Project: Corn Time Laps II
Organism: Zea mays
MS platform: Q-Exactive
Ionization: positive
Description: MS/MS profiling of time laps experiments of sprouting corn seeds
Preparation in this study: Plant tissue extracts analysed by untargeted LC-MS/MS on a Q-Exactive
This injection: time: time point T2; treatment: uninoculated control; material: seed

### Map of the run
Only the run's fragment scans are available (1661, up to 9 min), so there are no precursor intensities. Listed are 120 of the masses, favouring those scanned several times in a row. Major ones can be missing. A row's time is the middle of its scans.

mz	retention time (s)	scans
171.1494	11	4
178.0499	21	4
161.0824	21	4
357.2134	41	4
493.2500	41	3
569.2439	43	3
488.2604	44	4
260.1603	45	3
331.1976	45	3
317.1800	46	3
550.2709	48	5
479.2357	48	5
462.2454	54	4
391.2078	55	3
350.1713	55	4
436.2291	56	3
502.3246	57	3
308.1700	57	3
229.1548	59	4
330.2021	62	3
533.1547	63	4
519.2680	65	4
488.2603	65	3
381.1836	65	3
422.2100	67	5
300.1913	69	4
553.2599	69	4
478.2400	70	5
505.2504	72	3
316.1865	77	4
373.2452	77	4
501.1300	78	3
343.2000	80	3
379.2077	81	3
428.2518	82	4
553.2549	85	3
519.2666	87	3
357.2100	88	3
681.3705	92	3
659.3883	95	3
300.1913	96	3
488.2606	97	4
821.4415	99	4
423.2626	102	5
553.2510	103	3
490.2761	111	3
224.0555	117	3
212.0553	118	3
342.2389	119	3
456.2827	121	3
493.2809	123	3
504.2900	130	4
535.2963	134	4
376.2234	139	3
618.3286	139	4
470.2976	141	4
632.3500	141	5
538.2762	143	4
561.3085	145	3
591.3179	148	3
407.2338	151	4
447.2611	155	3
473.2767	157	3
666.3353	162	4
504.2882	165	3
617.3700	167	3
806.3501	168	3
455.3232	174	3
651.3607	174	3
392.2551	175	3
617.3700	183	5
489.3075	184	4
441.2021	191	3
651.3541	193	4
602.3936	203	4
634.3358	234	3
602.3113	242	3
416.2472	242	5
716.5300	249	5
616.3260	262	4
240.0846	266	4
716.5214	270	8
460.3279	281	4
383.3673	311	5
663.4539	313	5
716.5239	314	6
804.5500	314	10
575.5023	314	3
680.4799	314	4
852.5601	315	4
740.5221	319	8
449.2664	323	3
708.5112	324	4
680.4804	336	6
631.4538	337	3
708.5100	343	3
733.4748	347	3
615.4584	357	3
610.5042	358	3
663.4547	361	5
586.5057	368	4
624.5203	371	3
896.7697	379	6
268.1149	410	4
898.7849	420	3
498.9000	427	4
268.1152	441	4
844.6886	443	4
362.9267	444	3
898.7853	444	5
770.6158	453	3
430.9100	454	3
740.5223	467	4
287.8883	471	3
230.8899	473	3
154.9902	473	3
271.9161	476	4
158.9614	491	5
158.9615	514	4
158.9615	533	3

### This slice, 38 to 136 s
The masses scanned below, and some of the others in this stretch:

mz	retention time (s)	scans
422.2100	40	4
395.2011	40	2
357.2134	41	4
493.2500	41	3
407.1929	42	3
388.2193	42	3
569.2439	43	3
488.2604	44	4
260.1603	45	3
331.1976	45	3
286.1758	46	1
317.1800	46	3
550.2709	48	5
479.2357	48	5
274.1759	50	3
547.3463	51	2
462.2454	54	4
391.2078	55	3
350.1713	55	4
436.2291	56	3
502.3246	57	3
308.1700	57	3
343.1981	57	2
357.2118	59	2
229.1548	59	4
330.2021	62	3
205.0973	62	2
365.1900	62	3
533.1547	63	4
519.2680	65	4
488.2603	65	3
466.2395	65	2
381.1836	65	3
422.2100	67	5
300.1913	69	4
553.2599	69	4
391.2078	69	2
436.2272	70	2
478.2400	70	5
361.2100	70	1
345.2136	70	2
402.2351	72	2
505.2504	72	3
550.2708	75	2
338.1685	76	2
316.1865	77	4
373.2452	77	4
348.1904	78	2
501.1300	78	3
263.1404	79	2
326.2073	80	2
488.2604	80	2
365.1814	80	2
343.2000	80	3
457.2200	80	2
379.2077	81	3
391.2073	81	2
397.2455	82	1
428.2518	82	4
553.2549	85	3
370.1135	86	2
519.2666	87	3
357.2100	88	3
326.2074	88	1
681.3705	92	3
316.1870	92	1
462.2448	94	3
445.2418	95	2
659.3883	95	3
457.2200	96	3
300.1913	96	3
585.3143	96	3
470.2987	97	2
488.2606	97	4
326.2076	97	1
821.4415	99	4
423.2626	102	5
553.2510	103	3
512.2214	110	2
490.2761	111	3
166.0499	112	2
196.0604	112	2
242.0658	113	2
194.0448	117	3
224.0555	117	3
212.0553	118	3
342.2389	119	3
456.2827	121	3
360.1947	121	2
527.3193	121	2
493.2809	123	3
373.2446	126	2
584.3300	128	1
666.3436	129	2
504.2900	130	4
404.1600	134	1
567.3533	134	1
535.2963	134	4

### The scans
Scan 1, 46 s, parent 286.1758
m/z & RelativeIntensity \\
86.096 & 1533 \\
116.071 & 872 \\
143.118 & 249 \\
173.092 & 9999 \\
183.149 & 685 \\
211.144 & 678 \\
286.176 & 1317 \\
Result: Ion C13H24N3O4+, likely [M+H]+ of C13H23N3O4; structure open. Class: Carboxylic acids and derivatives.
Fragment ions:
286.176 precursor
211.144 C11H19N2O2+
183.149 C10H19N2O+
173.092 C7H13N2O3+
116.071 C5H10NO2+
86.096 C5H12N+

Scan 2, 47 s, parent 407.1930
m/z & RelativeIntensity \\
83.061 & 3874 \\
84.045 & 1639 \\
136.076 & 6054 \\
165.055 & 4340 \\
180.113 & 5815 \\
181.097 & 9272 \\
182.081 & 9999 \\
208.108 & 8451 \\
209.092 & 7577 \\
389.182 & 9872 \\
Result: Tentatively Gln-Pro-Tyr, NC(=O)CCC(N)C(=O)N1CCCC1C(=O)NC(Cc1ccc(O)cc1)C(=O)O or a related isomer (C19H26N4O6, [M+H]+).
Fragment ions:
389.182 C19H25N4O5+
209.092 C10H13N2O3+
208.108 C10H14N3O2+
182.081 C9H12NO3+
181.097 C9H13N2O2+
180.113 C9H14N3O+
165.055 C9H9O3+
136.076 C8H10NO+
84.045 C4H6NO+
83.061 C4H7N2+

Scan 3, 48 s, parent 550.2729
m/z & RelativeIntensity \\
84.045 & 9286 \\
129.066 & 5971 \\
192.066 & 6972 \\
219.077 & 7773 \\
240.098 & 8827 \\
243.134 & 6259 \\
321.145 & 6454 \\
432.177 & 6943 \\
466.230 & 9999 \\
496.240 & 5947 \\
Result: Precursor loses 3 H2O to 496.240. Small ions: 84.045 C4H6NO+. Possible markers: 84.045 (glutamate or glutamine fragment). No formula scored well. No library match.

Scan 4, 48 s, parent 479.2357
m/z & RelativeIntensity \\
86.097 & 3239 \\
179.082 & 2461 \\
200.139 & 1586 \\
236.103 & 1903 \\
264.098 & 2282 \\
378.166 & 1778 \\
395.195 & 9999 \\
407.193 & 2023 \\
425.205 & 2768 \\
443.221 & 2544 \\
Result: Precursor loses 3 H2O to 425.205. Small ions: 86.097 C5H12N+. Possible markers: 86.097 (leucine or isoleucine immonium). No formula scored well. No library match.

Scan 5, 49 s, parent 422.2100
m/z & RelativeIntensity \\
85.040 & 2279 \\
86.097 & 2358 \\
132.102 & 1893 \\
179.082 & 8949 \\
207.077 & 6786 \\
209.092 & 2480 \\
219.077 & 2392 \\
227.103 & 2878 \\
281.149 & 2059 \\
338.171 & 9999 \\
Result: Tentative composition C17H32N3O9+. A better scan would help confirm this.
Fragment ions:
338.171 C16H24N3O5+
281.149 C14H21N2O4+
227.103 C10H15N2O4+
219.077 C11H11N2O3+
209.092 C10H13N2O3+
207.077 C10H11N2O3+
179.082 C9H11N2O2+
132.102 C6H14NO2+
86.097 C5H12N+
85.040 C3H5N2O+

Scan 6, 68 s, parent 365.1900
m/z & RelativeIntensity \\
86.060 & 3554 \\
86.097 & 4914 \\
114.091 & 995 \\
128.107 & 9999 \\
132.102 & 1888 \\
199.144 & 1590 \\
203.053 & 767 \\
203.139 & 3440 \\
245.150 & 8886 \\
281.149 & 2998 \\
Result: Ion C15H29N2O8+, likely [M+H]+ of C15H28N2O8; structure open. Class: Carboxylic acids and derivatives.
Fragment ions:
281.149 C14H21N2O4+
245.150 C11H21N2O4+
203.139 C9H19N2O3+
199.144 C10H19N2O2+
132.102 C6H14NO2+
128.107 C7H14NO+
114.091 C6H12NO+
86.097 C5H12N+
86.060 C4H8NO+

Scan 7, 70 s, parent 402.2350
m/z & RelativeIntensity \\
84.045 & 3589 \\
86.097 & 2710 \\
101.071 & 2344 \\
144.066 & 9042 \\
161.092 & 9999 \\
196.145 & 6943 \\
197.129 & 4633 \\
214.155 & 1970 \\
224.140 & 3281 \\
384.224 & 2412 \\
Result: Ion C17H32N5O6+, likely [M+H]+ of C17H31N5O6; structure open. Class: Polypeptides.
Fragment ions:
384.224 C17H30N5O5+
224.140 C11H18N3O2+
214.155 C10H20N3O2+
197.129 C10H17N2O2+
196.145 C10H18N3O+
161.092 C6H13N2O3+
144.066 C6H10NO3+
101.071 C4H9N2O+
86.097 C5H12N+
84.045 C4H6NO+
Structure candidates for C17H31N5O6 [M+H]+, most likely first:
COC(=O)C(CCC(N)=O)NC(=O)C(CC(C)C)NC(=O)C(N)CCC(N)=O (in silico) (0.19)
other (0.81)

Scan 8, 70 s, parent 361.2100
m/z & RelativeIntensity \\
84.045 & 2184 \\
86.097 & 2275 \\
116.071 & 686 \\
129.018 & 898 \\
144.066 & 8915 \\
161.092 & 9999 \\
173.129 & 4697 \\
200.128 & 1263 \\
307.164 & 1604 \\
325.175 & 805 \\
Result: Ion C15H29N4O6+, likely [M+H]+ of C15H28N4O6; structure open.
Fragment ions:
200.128 C10H18NO3+
173.129 C8H17N2O2+
161.092 C6H13N2O3+
144.066 C6H10NO3+
129.018 C5H5O4+
116.071 C5H10NO2+
86.097 C5H12N+
84.045 C4H6NO+

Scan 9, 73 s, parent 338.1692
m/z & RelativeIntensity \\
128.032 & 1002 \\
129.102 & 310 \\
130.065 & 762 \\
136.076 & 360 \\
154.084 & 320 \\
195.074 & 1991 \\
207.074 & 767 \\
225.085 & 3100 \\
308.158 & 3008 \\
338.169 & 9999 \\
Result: Ion C14H25N3NaO5+, likely [M+Na]+ of C14H25N3O5; structure open.
Fragment ions:
338.169 precursor
308.158 C13H23N3NaO4+
225.085 C8H14N2NaO4+
207.074 C8H12N2NaO3+
195.074 C7H12N2NaO3+
154.084 C6H13NNaO2+
136.076 C8H10NO+
130.065 C9H8N+
129.102 C6H13N2O+
128.032 C3H7NNaO3+

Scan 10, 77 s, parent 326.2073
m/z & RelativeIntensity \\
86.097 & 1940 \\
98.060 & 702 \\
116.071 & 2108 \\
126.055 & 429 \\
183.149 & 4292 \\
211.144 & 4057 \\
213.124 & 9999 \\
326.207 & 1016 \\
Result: Ion C16H28N3O4+, likely [M+H]+ of C16H27N3O4; structure open. Class: Polypeptides.
Fragment ions:
326.207 precursor
213.124 C10H17N2O3+
211.144 C11H19N2O2+
183.149 C10H19N2O+
126.055 C6H8NO2+
116.071 C5H10NO2+
98.060 C5H8NO+
86.097 C5H12N+
Structure candidates for C16H27N3O4 [M+H]+, most likely first:
Ile-Pro-Pro, CCC(C)C(N)C(=O)N1CCCC1C(=O)N1CCCC1C(=O)O (0.47)
Leu-Pro-Pro, CC(C)CC(N)C(=O)N1CCCC1C(=O)N1CCCC1C(=O)O (0.32)
other (0.21)

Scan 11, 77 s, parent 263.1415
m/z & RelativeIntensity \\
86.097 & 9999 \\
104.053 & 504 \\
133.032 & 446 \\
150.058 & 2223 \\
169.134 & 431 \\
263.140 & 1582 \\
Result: Composition C11H23N2O3S+; not identified further. Class: Carboxylic acids and derivatives. Possibly formed in the source.
Fragment ions:
263.140 precursor
169.134 C9H17N2O+
150.058 C5H12NO2S+
133.032 C5H9O2S+
104.053 C4H10NS+
86.097 C5H12N+

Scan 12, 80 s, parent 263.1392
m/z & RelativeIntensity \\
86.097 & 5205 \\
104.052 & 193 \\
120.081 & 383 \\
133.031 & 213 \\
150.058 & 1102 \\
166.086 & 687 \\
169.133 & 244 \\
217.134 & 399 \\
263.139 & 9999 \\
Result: Tentative composition C14H19N2O3+. Possibly formed in the source.
Fragment ions:
263.139 precursor
217.134 C13H17N2O+
166.086 C9H12NO2+
120.081 C8H10N+
86.097 C5H12N+

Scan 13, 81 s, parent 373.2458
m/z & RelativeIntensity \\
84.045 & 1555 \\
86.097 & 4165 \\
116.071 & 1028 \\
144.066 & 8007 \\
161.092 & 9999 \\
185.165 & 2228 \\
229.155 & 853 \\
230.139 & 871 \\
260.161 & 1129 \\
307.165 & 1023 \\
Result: Ion C17H33N4O5+, likely [M+H]+ of C17H32N4O5; structure open.
Fragment ions:
260.161 C11H22N3O4+
230.139 C11H20NO4+
229.155 C11H21N2O3+
185.165 C10H21N2O+
161.092 C6H13N2O3+
144.066 C6H10NO3+
116.071 C5H10NO2+
86.097 C5H12N+
84.045 C4H6NO+

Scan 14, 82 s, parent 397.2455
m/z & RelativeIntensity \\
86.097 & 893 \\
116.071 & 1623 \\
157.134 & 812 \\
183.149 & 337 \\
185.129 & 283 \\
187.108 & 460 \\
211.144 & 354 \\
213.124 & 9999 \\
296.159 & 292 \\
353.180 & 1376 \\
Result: Ion C19H33N4O5+, likely [M+H]+ of C19H32N4O5; structure open. Class: Polypeptides.
Fragment ions:
353.180 C16H25N4O5+
213.124 C10H17N2O3+
187.108 C8H15N2O3+
157.134 C8H17N2O+
116.071 C5H10NO2+
86.097 C5H12N+
Structure candidates for C19H32N4O5 [M+H]+, most likely first:
CCC(C)C(N)C(=O)NC(C)C(=O)N1CCCC1C(=O)N1CCCC1C(=O)O (in silico) (0.06)
CC(C)CC(N)C(=O)NC(C)C(=O)N1CCCC1C(=O)N1CCCC1C(=O)O (in silico) (0.06)
other (0.88)

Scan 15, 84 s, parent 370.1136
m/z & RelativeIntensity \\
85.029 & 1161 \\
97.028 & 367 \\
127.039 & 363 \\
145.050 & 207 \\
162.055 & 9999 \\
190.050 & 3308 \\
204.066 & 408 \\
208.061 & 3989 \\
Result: Ion C16H20NO9+, likely [M+H]+ of C16H19NO9; structure open. Class: Indoles and derivatives.
Fragment ions:
208.061 C10H10NO4+
204.066 C11H10NO3+
190.050 C10H8NO3+
162.055 C9H8NO2+
85.029 C4H5O2+
Structure candidates for C16H19NO9 [M+H]+, most likely first:
7-hydroxy-2-oxindole-3-acetic acid beta-glucoside, O=C(O)CC1C(=O)Nc2c(OC3OC(CO)C(O)C(O)C3O)cccc21 (0.15)
other (0.85)

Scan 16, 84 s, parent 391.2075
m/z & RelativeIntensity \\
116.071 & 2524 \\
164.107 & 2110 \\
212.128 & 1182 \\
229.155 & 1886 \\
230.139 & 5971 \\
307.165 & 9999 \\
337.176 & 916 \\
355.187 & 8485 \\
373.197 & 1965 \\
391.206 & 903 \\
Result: Ion C17H31N2O8+, likely [M+H]+ of C17H30N2O8; structure open. Class: Carboxylic acids and derivatives.
Fragment ions:
391.206 precursor
373.197 C17H29N2O7+
355.187 C17H27N2O6+
337.176 C17H25N2O5+
307.165 C16H23N2O4+
230.139 C11H20NO4+
229.155 C11H21N2O3+
212.128 C11H18NO3+
164.107 C10H14NO+
116.071 C5H10NO2+
Structure candidates for C17H30N2O8 [M+H]+, most likely first:
CC(C)CC(NCC(=O)C(O)C(O)C(O)CO)C(=O)N1CCCC1C(=O)O (in silico) (0.15)
other (0.85)

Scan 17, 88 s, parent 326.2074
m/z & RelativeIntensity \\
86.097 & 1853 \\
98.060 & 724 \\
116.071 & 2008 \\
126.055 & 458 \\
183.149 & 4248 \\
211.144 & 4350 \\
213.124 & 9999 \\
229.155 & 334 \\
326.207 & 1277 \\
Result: Ion C16H28N3O4+, likely [M+H]+ of C16H27N3O4; structure open. Class: Polypeptides.
Fragment ions:
326.207 precursor
213.124 C10H17N2O3+
211.144 C11H19N2O2+
183.149 C10H19N2O+
126.055 C6H8NO2+
116.071 C5H10NO2+
98.060 C5H8NO+
86.097 C5H12N+
Structure candidates for C16H27N3O4 [M+H]+, most likely first:
Ile-Pro-Pro, CCC(C)C(N)C(=O)N1CCCC1C(=O)N1CCCC1C(=O)O (0.47)
Leu-Pro-Pro, CC(C)CC(N)C(=O)N1CCCC1C(=O)N1CCCC1C(=O)O (0.32)
other (0.21)

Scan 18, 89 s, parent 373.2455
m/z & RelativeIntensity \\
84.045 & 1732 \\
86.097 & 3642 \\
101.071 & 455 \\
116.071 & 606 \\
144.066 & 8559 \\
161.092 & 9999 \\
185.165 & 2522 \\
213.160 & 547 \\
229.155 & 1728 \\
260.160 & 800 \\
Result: Ion C17H33N4O5+, likely [M+H]+ of C17H32N4O5; structure open.
Fragment ions:
260.160 C11H22N3O4+
229.155 C11H21N2O3+
213.160 C11H21N2O2+
185.165 C10H21N2O+
161.092 C6H13N2O3+
144.066 C6H10NO3+
116.071 C5H10NO2+
101.071 C4H9N2O+
86.097 C5H12N+
84.045 C4H6NO+

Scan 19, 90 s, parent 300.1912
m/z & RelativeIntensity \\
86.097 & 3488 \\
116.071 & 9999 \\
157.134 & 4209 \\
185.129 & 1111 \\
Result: Ion C14H26N3O4+, likely [M+H]+ of C14H25N3O4; structure open. Class: Carboxylic acids and derivatives.
Fragment ions:
185.129 C9H17N2O2+
157.134 C8H17N2O+
116.071 C5H10NO2+
86.097 C5H12N+
Structure candidates for C14H25N3O4 [M+H]+, most likely first:
Ala-Ile-Pro, CCC(C)C(NC(=O)C(C)N)C(=O)N1CCCC1C(=O)O (0.11)
Ala-Leu-Pro, CC(C)CC(NC(=O)C(C)N)C(=O)N1CCCC1C(=O)O (0.09)
other (0.80)

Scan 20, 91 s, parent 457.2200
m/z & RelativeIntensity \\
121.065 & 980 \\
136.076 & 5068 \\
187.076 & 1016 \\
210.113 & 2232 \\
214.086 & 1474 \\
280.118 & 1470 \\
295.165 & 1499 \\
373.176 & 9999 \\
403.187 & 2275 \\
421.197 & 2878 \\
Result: Ion C21H33N2O9+, likely [M+H]+ of C21H32N2O9; structure open. Class: Carboxylic acids and derivatives.
Fragment ions:
421.197 C21H29N2O7+
403.187 C21H27N2O6+
373.176 C20H25N2O5+
295.165 C15H23N2O4+
280.118 C14H18NO5+
214.086 C13H12NO2+
210.113 C11H16NO3+
187.076 C12H11O2+
136.076 C8H10NO+
121.065 C8H9O+

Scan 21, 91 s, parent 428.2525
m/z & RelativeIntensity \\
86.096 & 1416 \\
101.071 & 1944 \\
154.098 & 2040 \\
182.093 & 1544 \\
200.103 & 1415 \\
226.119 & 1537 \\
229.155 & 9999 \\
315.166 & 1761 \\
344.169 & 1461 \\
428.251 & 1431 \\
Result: Ion C19H34N5O6+, likely [M+H]+ of C19H33N5O6; structure open. Class: Polypeptides.
Fragment ions:
428.251 precursor
344.169 C14H24N4O6+•
315.166 C13H23N4O5+
229.155 C11H21N2O3+
226.119 C10H16N3O3+
200.103 C8H14N3O3+
182.093 C8H12N3O2+
154.098 C7H12N3O+
101.071 C4H9N2O+
86.096 C5H12N+

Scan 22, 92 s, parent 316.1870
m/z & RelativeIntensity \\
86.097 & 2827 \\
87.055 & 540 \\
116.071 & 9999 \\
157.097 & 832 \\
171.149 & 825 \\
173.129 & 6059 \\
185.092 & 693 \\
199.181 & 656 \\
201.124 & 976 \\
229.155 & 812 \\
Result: Composition C14H26N3O5+; not identified further. Class: Carboxylic acids and derivatives.
Fragment ions:
229.155 C11H21N2O3+
201.124 C9H17N2O3+
199.181 C11H23N2O+
185.092 C8H13N2O3+
173.129 C8H17N2O2+
171.149 C9H19N2O+
157.097 C7H13N2O2+
116.071 C5H10NO2+
87.055 C3H7N2O+
86.097 C5H12N+

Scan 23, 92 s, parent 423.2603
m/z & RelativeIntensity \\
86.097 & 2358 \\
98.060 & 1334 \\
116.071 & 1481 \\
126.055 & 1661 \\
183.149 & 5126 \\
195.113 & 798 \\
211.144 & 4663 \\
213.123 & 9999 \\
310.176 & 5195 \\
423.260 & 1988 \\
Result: Ion C21H35N4O5+, likely [M+H]+ of C21H34N4O5; structure open. Class: Polypeptides.
Fragment ions:
423.260 precursor
310.176 C15H24N3O4+
213.123 C10H17N2O3+
211.144 C11H19N2O2+
195.113 C10H15N2O2+
183.149 C10H19N2O+
126.055 C6H8NO2+
116.071 C5H10NO2+
98.060 C5H8NO+
86.097 C5H12N+
Structure candidates for C21H34N4O5 [M+H]+, most likely first:
CC(C)CC(N)C(=O)N1CCCC1C(=O)N1CCCC1C(=O)N1CCCC1C(=O)O (in silico) (0.12)
CCC(C)C(N)C(=O)N1CCCC1C(=O)N1CCCC1C(=O)N1CCCC1C(=O)O (in silico) (0.09)
other (0.79)

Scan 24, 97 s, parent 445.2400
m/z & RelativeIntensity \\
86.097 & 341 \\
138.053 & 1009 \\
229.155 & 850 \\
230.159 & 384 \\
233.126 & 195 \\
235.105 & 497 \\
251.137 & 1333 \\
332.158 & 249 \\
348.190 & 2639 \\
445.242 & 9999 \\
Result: Ion C21H34N4NaO5+, likely [M+Na]+ of C21H34N4O5; structure open. Class: Polypeptides.
Fragment ions:
445.242 precursor
138.053 C5H9NNaO2+
86.097 C5H12N+
Structure candidates for C21H34N4O5 [M+Na]+, most likely first:
CC(C)CC(N)C(=O)N1CCCC1C(=O)N1CCCC1C(=O)N1CCCC1C(=O)O (in silico) (0.09)
CCC(C)C(N)C(=O)N1CCCC1C(=O)N1CCCC1C(=O)N1CCCC1C(=O)O (in silico) (0.06)
other (0.85)

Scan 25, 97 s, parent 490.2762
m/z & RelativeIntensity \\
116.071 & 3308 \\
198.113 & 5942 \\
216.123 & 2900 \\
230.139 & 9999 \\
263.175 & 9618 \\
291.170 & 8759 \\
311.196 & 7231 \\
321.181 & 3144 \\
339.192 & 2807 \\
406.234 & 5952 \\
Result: Ion C22H40N3O9+, likely [M+H]+ of C22H39N3O9; structure open. Class: Carboxylic acids and derivatives.
Fragment ions:
406.234 C21H32N3O5+
339.192 C17H27N2O5+
311.196 C16H27N2O4+
263.175 C15H23N2O2+
230.139 C11H20NO4+
216.123 C10H18NO4+
198.113 C10H16NO3+
116.071 C5H10NO2+

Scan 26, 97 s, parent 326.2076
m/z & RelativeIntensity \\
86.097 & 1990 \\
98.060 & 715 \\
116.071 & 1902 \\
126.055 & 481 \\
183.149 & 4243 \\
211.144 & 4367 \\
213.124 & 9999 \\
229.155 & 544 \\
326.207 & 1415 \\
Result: Ion C16H28N3O4+, likely [M+H]+ of C16H27N3O4; structure open. Class: Polypeptides.
Fragment ions:
326.207 precursor
229.155 C11H21N2O3+
213.124 C10H17N2O3+
211.144 C11H19N2O2+
183.149 C10H19N2O+
126.055 C6H8NO2+
116.071 C5H10NO2+
98.060 C5H8NO+
86.097 C5H12N+
Structure candidates for C16H27N3O4 [M+H]+, most likely first:
Ile-Pro-Pro, CCC(C)C(N)C(=O)N1CCCC1C(=O)N1CCCC1C(=O)O (0.47)
Leu-Pro-Pro, CC(C)CC(N)C(=O)N1CCCC1C(=O)N1CCCC1C(=O)O (0.32)
other (0.21)

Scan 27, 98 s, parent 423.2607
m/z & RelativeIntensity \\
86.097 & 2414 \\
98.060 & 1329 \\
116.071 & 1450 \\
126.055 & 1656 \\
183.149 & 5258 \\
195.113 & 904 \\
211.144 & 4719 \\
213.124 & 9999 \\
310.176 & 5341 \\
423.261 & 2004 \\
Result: Ion C21H35N4O5+, likely [M+H]+ of C21H34N4O5; structure open. Class: Polypeptides.
Fragment ions:
423.261 precursor
310.176 C15H24N3O4+
213.124 C10H17N2O3+
211.144 C11H19N2O2+
195.113 C10H15N2O2+
183.149 C10H19N2O+
126.055 C6H8NO2+
116.071 C5H10NO2+
98.060 C5H8NO+
86.097 C5H12N+
Structure candidates for C21H34N4O5 [M+H]+, most likely first:
CC(C)CC(N)C(=O)N1CCCC1C(=O)N1CCCC1C(=O)N1CCCC1C(=O)O (in silico) (0.12)
CCC(C)C(N)C(=O)N1CCCC1C(=O)N1CCCC1C(=O)N1CCCC1C(=O)O (in silico) (0.09)
other (0.79)

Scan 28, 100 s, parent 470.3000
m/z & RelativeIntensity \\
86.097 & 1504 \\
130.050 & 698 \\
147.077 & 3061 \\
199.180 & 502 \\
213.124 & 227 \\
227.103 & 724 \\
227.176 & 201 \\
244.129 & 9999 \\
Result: Composition C22H40N5O6+; not identified further. Class: Polypeptides.
Fragment ions:
244.129 C10H18N3O4+
227.103 C10H15N2O4+
199.180 C11H23N2O+
147.077 C5H11N2O3+
130.050 C5H8NO3+
86.097 C5H12N+

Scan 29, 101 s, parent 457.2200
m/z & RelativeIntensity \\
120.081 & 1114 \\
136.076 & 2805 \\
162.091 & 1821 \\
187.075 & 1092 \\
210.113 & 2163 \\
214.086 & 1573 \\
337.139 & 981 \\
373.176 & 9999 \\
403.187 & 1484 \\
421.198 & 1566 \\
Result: Ion C21H33N2O9+, likely [M+H]+ of C21H32N2O9; structure open. Class: Carboxylic acids and derivatives.
Fragment ions:
421.198 C21H29N2O7+
403.187 C21H27N2O6+
373.176 C20H25N2O5+
337.139 C16H21N2O6+
214.086 C13H12NO2+
210.113 C11H16NO3+
187.075 C12H11O2+
162.091 C10H12NO+
136.076 C8H10NO+
120.081 C8H10N+

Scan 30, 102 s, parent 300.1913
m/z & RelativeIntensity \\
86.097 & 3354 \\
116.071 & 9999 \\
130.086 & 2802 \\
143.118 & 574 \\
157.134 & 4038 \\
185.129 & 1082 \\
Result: Ion C14H26N3O4+, likely [M+H]+ of C14H25N3O4; structure open. Class: Carboxylic acids and derivatives.
Fragment ions:
185.129 C9H17N2O2+
157.134 C8H17N2O+
143.118 C7H15N2O+
130.086 C6H12NO2+
116.071 C5H10NO2+
86.097 C5H12N+
Structure candidates for C14H25N3O4 [M+H]+, most likely first:
Ala-Ile-Pro, CCC(C)C(NC(=O)C(C)N)C(=O)N1CCCC1C(=O)O (0.11)
Ala-Leu-Pro, CC(C)CC(NC(=O)C(C)N)C(=O)N1CCCC1C(=O)O (0.09)
other (0.80)

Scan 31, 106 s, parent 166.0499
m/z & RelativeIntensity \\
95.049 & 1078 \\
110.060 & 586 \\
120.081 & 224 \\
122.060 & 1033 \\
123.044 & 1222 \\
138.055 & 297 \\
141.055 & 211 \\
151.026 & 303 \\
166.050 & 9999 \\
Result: Level 3: C8H7NO3 | [M+H]+ | Coixol or isomer | COc1ccc2[nH]c(=O)oc2c1. Class: Organoheterocyclic compounds > Benzoxazoles.
Fragment ions:
166.050 precursor
151.026 C7H5NO3+•
138.055 C7H8NO2+
123.044 C7H7O2+
122.060 C7H8NO+
110.060 C6H8NO+
95.049 C6H7O+

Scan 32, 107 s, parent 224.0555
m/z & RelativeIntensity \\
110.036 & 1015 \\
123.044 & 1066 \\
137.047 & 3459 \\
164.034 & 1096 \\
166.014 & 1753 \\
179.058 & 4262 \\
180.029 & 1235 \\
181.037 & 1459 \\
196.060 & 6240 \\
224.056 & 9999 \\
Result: Composition C10H10NO5+; not identified further.
Fragment ions:
224.056 precursor
196.060 C9H10NO4+
181.037 C8H7NO4+•
180.029 C8H6NO4+
179.058 C9H9NO3+•
166.014 C7H4NO4+
164.034 C8H6NO3+
137.047 C7H7NO2+•
123.044 C7H7O2+
110.036 C6H6O2+•

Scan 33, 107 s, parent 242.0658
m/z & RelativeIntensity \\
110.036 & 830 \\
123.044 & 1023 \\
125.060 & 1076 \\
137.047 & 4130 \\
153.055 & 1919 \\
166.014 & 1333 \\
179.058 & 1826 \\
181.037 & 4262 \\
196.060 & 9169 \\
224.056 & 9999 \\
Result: Composition C10H12NO6+; not identified further.
Fragment ions:
224.056 C10H10NO5+
196.060 C9H10NO4+
181.037 C8H7NO4+•
179.058 C9H9NO3+•
166.014 C7H4NO4+
153.055 C8H9O3+
137.047 C7H7NO2+•
125.060 C7H9O2+
123.044 C7H7O2+

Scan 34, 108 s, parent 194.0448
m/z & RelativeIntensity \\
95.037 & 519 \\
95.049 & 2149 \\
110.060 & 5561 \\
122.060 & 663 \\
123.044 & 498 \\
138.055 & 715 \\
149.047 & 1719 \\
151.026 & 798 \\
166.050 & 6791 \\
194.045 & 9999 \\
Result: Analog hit: Coixol | COc1ccc2[nH]c(=O)oc2c1 | [M+H]+ | delta +27.9949 | +CO. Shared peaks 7, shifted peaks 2. That gives C9H7NO4 ([M+H]+). The scaffold is a hypothesis.
Fragment ions:
194.045 precursor
166.050 C8H8NO3+
151.026 C7H5NO3+•
138.055 C7H8NO2+
123.044 C7H7O2+
122.060 C7H8NO+
110.060 C6H8NO+
95.049 C6H7O+

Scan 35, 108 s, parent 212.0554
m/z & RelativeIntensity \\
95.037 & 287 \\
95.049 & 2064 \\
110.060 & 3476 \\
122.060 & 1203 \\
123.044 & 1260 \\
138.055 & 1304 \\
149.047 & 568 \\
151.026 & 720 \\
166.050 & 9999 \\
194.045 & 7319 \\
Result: Composition C9H10NO5+; not identified further. Class: Benzoxazines.
Fragment ions:
194.045 C9H8NO4+
166.050 C8H8NO3+
138.055 C7H8NO2+
123.044 C7H7O2+
122.060 C7H8NO+
110.060 C6H8NO+
95.049 C6H7O+

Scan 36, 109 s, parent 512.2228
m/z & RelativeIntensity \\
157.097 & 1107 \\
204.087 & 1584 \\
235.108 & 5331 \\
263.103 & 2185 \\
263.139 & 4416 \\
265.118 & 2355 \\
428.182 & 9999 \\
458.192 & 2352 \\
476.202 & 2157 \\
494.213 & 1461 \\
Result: Ion C23H34N3O10+, likely [M+H]+ of C23H33N3O10; structure open. Class: Carboxylic acids and derivatives.
Fragment ions:
494.213 C23H32N3O9+
476.202 C23H30N3O8+
458.192 C23H28N3O7+
428.182 C22H26N3O6+
265.118 C13H17N2O4+
263.139 C14H19N2O3+
263.103 C13H15N2O4+
235.108 C12H15N2O3+
204.087 C8H14NO5+
157.097 C7H13N2O2+
Structure candidates for C23H33N3O10 [M+H]+, most likely first:
O=C(O)C(Cc1ccccc1)NC(=O)C1CCCN1C(=O)C(CO)NCC(=O)C(O)C(O)C(O)CO (in silico) (0.21)
other (0.79)

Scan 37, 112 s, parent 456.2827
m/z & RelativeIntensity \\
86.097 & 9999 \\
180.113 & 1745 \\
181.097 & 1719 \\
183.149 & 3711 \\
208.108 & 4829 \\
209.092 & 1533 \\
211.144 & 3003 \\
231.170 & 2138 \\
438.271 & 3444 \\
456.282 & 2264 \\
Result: Ion C21H38N5O6+, likely [M+H]+ of C21H37N5O6; structure open.
Fragment ions:
456.282 precursor
438.271 C21H36N5O5+
231.170 C11H23N2O3+
211.144 C11H19N2O2+
209.092 C10H13N2O3+
208.108 C10H14N3O2+
183.149 C10H19N2O+
181.097 C9H13N2O2+
180.113 C9H14N3O+
86.097 C5H12N+

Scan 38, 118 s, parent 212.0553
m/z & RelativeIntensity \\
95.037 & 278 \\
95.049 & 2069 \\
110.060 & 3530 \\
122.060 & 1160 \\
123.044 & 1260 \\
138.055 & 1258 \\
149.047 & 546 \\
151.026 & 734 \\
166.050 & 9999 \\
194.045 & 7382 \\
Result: Composition C9H10NO5+; not identified further. Class: Benzoxazines.
Fragment ions:
194.045 C9H8NO4+
166.050 C8H8NO3+
138.055 C7H8NO2+
123.044 C7H7O2+
122.060 C7H8NO+
110.060 C6H8NO+
95.049 C6H7O+

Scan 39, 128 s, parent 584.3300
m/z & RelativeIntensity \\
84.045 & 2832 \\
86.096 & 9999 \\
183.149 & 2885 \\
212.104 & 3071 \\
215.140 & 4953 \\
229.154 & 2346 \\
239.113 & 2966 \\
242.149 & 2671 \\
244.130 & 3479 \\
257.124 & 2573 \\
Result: Small ions: 86.096 C5H12N+, 84.045 C4H6NO+. Possible markers: 86.096 (leucine or isoleucine immonium), 84.045 (glutamate or glutamine fragment). No formula scored well. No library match.

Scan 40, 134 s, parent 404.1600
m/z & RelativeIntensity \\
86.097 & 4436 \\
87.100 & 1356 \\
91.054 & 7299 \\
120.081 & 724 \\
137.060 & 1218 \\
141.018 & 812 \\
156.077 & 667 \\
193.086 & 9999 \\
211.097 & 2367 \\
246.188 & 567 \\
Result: Small ions: 120.081 C8H10N+, 91.054 C7H7+, 86.097 C5H12N+. Possible markers: 91.054 (benzyl or tropylium), 86.097 (leucine or isoleucine immonium). Formula candidates: C23H22N3O4+ 0.32. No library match.

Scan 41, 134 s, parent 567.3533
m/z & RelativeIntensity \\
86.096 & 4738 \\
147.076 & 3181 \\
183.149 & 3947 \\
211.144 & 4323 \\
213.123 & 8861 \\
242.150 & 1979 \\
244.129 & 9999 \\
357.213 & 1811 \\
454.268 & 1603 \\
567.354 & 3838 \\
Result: Small ions: 86.096 C5H12N+. Possible markers: 86.096 (leucine or isoleucine immonium). No formula scored well. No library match.

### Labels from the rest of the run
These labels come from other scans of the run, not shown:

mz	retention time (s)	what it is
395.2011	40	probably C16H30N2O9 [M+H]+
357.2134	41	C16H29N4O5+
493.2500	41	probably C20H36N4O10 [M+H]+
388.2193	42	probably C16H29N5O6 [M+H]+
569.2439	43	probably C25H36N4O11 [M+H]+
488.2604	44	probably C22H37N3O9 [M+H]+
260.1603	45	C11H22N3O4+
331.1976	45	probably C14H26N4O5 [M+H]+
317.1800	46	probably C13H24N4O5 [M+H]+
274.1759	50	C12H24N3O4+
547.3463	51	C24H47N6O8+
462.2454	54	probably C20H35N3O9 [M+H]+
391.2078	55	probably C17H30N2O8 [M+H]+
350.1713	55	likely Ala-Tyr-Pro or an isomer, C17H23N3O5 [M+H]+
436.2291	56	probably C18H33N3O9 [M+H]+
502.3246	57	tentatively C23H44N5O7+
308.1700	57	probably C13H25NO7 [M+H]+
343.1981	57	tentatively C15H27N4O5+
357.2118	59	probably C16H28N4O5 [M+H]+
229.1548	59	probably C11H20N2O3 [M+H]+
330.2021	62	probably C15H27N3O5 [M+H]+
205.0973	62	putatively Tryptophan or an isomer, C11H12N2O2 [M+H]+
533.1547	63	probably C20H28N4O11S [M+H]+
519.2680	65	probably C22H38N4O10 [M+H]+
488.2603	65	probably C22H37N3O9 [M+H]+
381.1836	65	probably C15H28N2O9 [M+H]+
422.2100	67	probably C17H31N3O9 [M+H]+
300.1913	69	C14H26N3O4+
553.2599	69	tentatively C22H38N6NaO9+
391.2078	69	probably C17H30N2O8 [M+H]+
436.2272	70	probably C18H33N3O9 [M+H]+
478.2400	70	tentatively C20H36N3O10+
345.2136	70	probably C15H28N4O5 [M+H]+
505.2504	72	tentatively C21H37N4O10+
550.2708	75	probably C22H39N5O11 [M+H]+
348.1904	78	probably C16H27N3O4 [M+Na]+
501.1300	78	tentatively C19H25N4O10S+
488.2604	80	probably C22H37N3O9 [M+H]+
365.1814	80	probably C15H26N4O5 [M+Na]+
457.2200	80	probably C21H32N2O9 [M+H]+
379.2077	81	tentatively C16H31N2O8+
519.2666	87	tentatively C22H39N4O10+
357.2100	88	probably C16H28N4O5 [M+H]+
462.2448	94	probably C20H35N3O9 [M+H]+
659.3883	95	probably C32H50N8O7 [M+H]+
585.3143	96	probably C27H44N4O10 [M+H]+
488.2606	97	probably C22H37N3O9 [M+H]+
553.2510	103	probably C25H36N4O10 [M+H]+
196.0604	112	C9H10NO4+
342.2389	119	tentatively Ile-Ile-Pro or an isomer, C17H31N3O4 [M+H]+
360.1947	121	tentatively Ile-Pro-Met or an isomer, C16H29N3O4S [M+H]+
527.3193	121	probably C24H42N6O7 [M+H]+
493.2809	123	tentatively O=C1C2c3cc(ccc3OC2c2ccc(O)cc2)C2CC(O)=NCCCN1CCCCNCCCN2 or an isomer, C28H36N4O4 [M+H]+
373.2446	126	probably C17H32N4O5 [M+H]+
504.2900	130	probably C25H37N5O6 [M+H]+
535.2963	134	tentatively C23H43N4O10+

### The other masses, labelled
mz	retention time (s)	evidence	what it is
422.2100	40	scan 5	tentatively C17H32N3O9+
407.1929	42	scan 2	tentatively Gln-Pro-Tyr or an isomer, C19H26N4O6 [M+H]+
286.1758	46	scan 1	probably C13H23N3O4 [M+H]+
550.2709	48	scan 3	unknown
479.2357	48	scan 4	unknown
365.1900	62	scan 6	probably C15H28N2O8 [M+H]+
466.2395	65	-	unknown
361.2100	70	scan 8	probably C15H28N4O6 [M+H]+
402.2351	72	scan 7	probably C17H31N5O6 [M+H]+
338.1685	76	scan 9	probably C14H25N3O5 [M+Na]+
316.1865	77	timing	probably [M+H]+ of the molecule that gives 338.1685 (C14H25N3O5)
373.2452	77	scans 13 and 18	probably C17H32N4O5 [M+H]+
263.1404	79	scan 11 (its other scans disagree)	C11H23N2O3S+
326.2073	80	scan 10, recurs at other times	probably C16H27N3O4 [M+H]+ (perhaps background, or a peak's tail)
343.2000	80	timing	probably [M+H]+ of the molecule that gives 365.1814 (C15H26N4O5)
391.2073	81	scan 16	probably C17H30N2O8 [M+H]+
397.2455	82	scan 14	probably C19H32N4O5 [M+H]+
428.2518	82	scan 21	probably C19H33N5O6 [M+H]+
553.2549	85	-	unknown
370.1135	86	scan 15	probably C16H19NO9 [M+H]+
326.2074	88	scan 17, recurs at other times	probably C16H27N3O4 [M+H]+ (perhaps background, or a peak's tail)
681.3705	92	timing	probably [M+Na]+ of the molecule that gives 659.3883 (C32H50N8O7)
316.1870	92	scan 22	C14H26N3O5+
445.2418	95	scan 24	probably C21H34N4O5 [M+Na]+
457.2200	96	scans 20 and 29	probably C21H32N2O9 [M+H]+
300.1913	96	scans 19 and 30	probably C14H25N3O4 [M+H]+
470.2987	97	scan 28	C22H40N5O6+
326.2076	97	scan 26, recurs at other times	probably C16H27N3O4 [M+H]+ (perhaps background, or a peak's tail)
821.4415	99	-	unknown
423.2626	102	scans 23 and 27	probably C21H34N4O5 [M+H]+
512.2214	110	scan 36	probably C23H33N3O10 [M+H]+
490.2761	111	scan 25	probably C22H39N3O9 [M+H]+
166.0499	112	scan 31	tentatively Coixol or an isomer, C8H7NO3 [M+H]+
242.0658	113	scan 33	C10H12NO6+
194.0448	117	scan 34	probably C9H7NO4 [M+H]+
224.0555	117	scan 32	C10H10NO5+
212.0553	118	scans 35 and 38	C9H10NO5+
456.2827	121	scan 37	probably C21H37N5O6 [M+H]+
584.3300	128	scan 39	unknown
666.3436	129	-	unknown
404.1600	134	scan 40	unknown
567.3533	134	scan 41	unknown

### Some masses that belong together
- At 76 s, 2 masses probably come from one molecule, C14H25N3O5: 338.1685 [M+Na]+ and 316.1865 [M+H]+.
- At 80 s, 2 masses probably come from one molecule, C15H26N4O5: 365.1814 [M+Na]+ and 343.2000 [M+H]+.
- At 95 s, 2 masses probably come from one molecule, C32H50N8O7: 659.3883 [M+H]+ and 681.3705 [M+Na]+.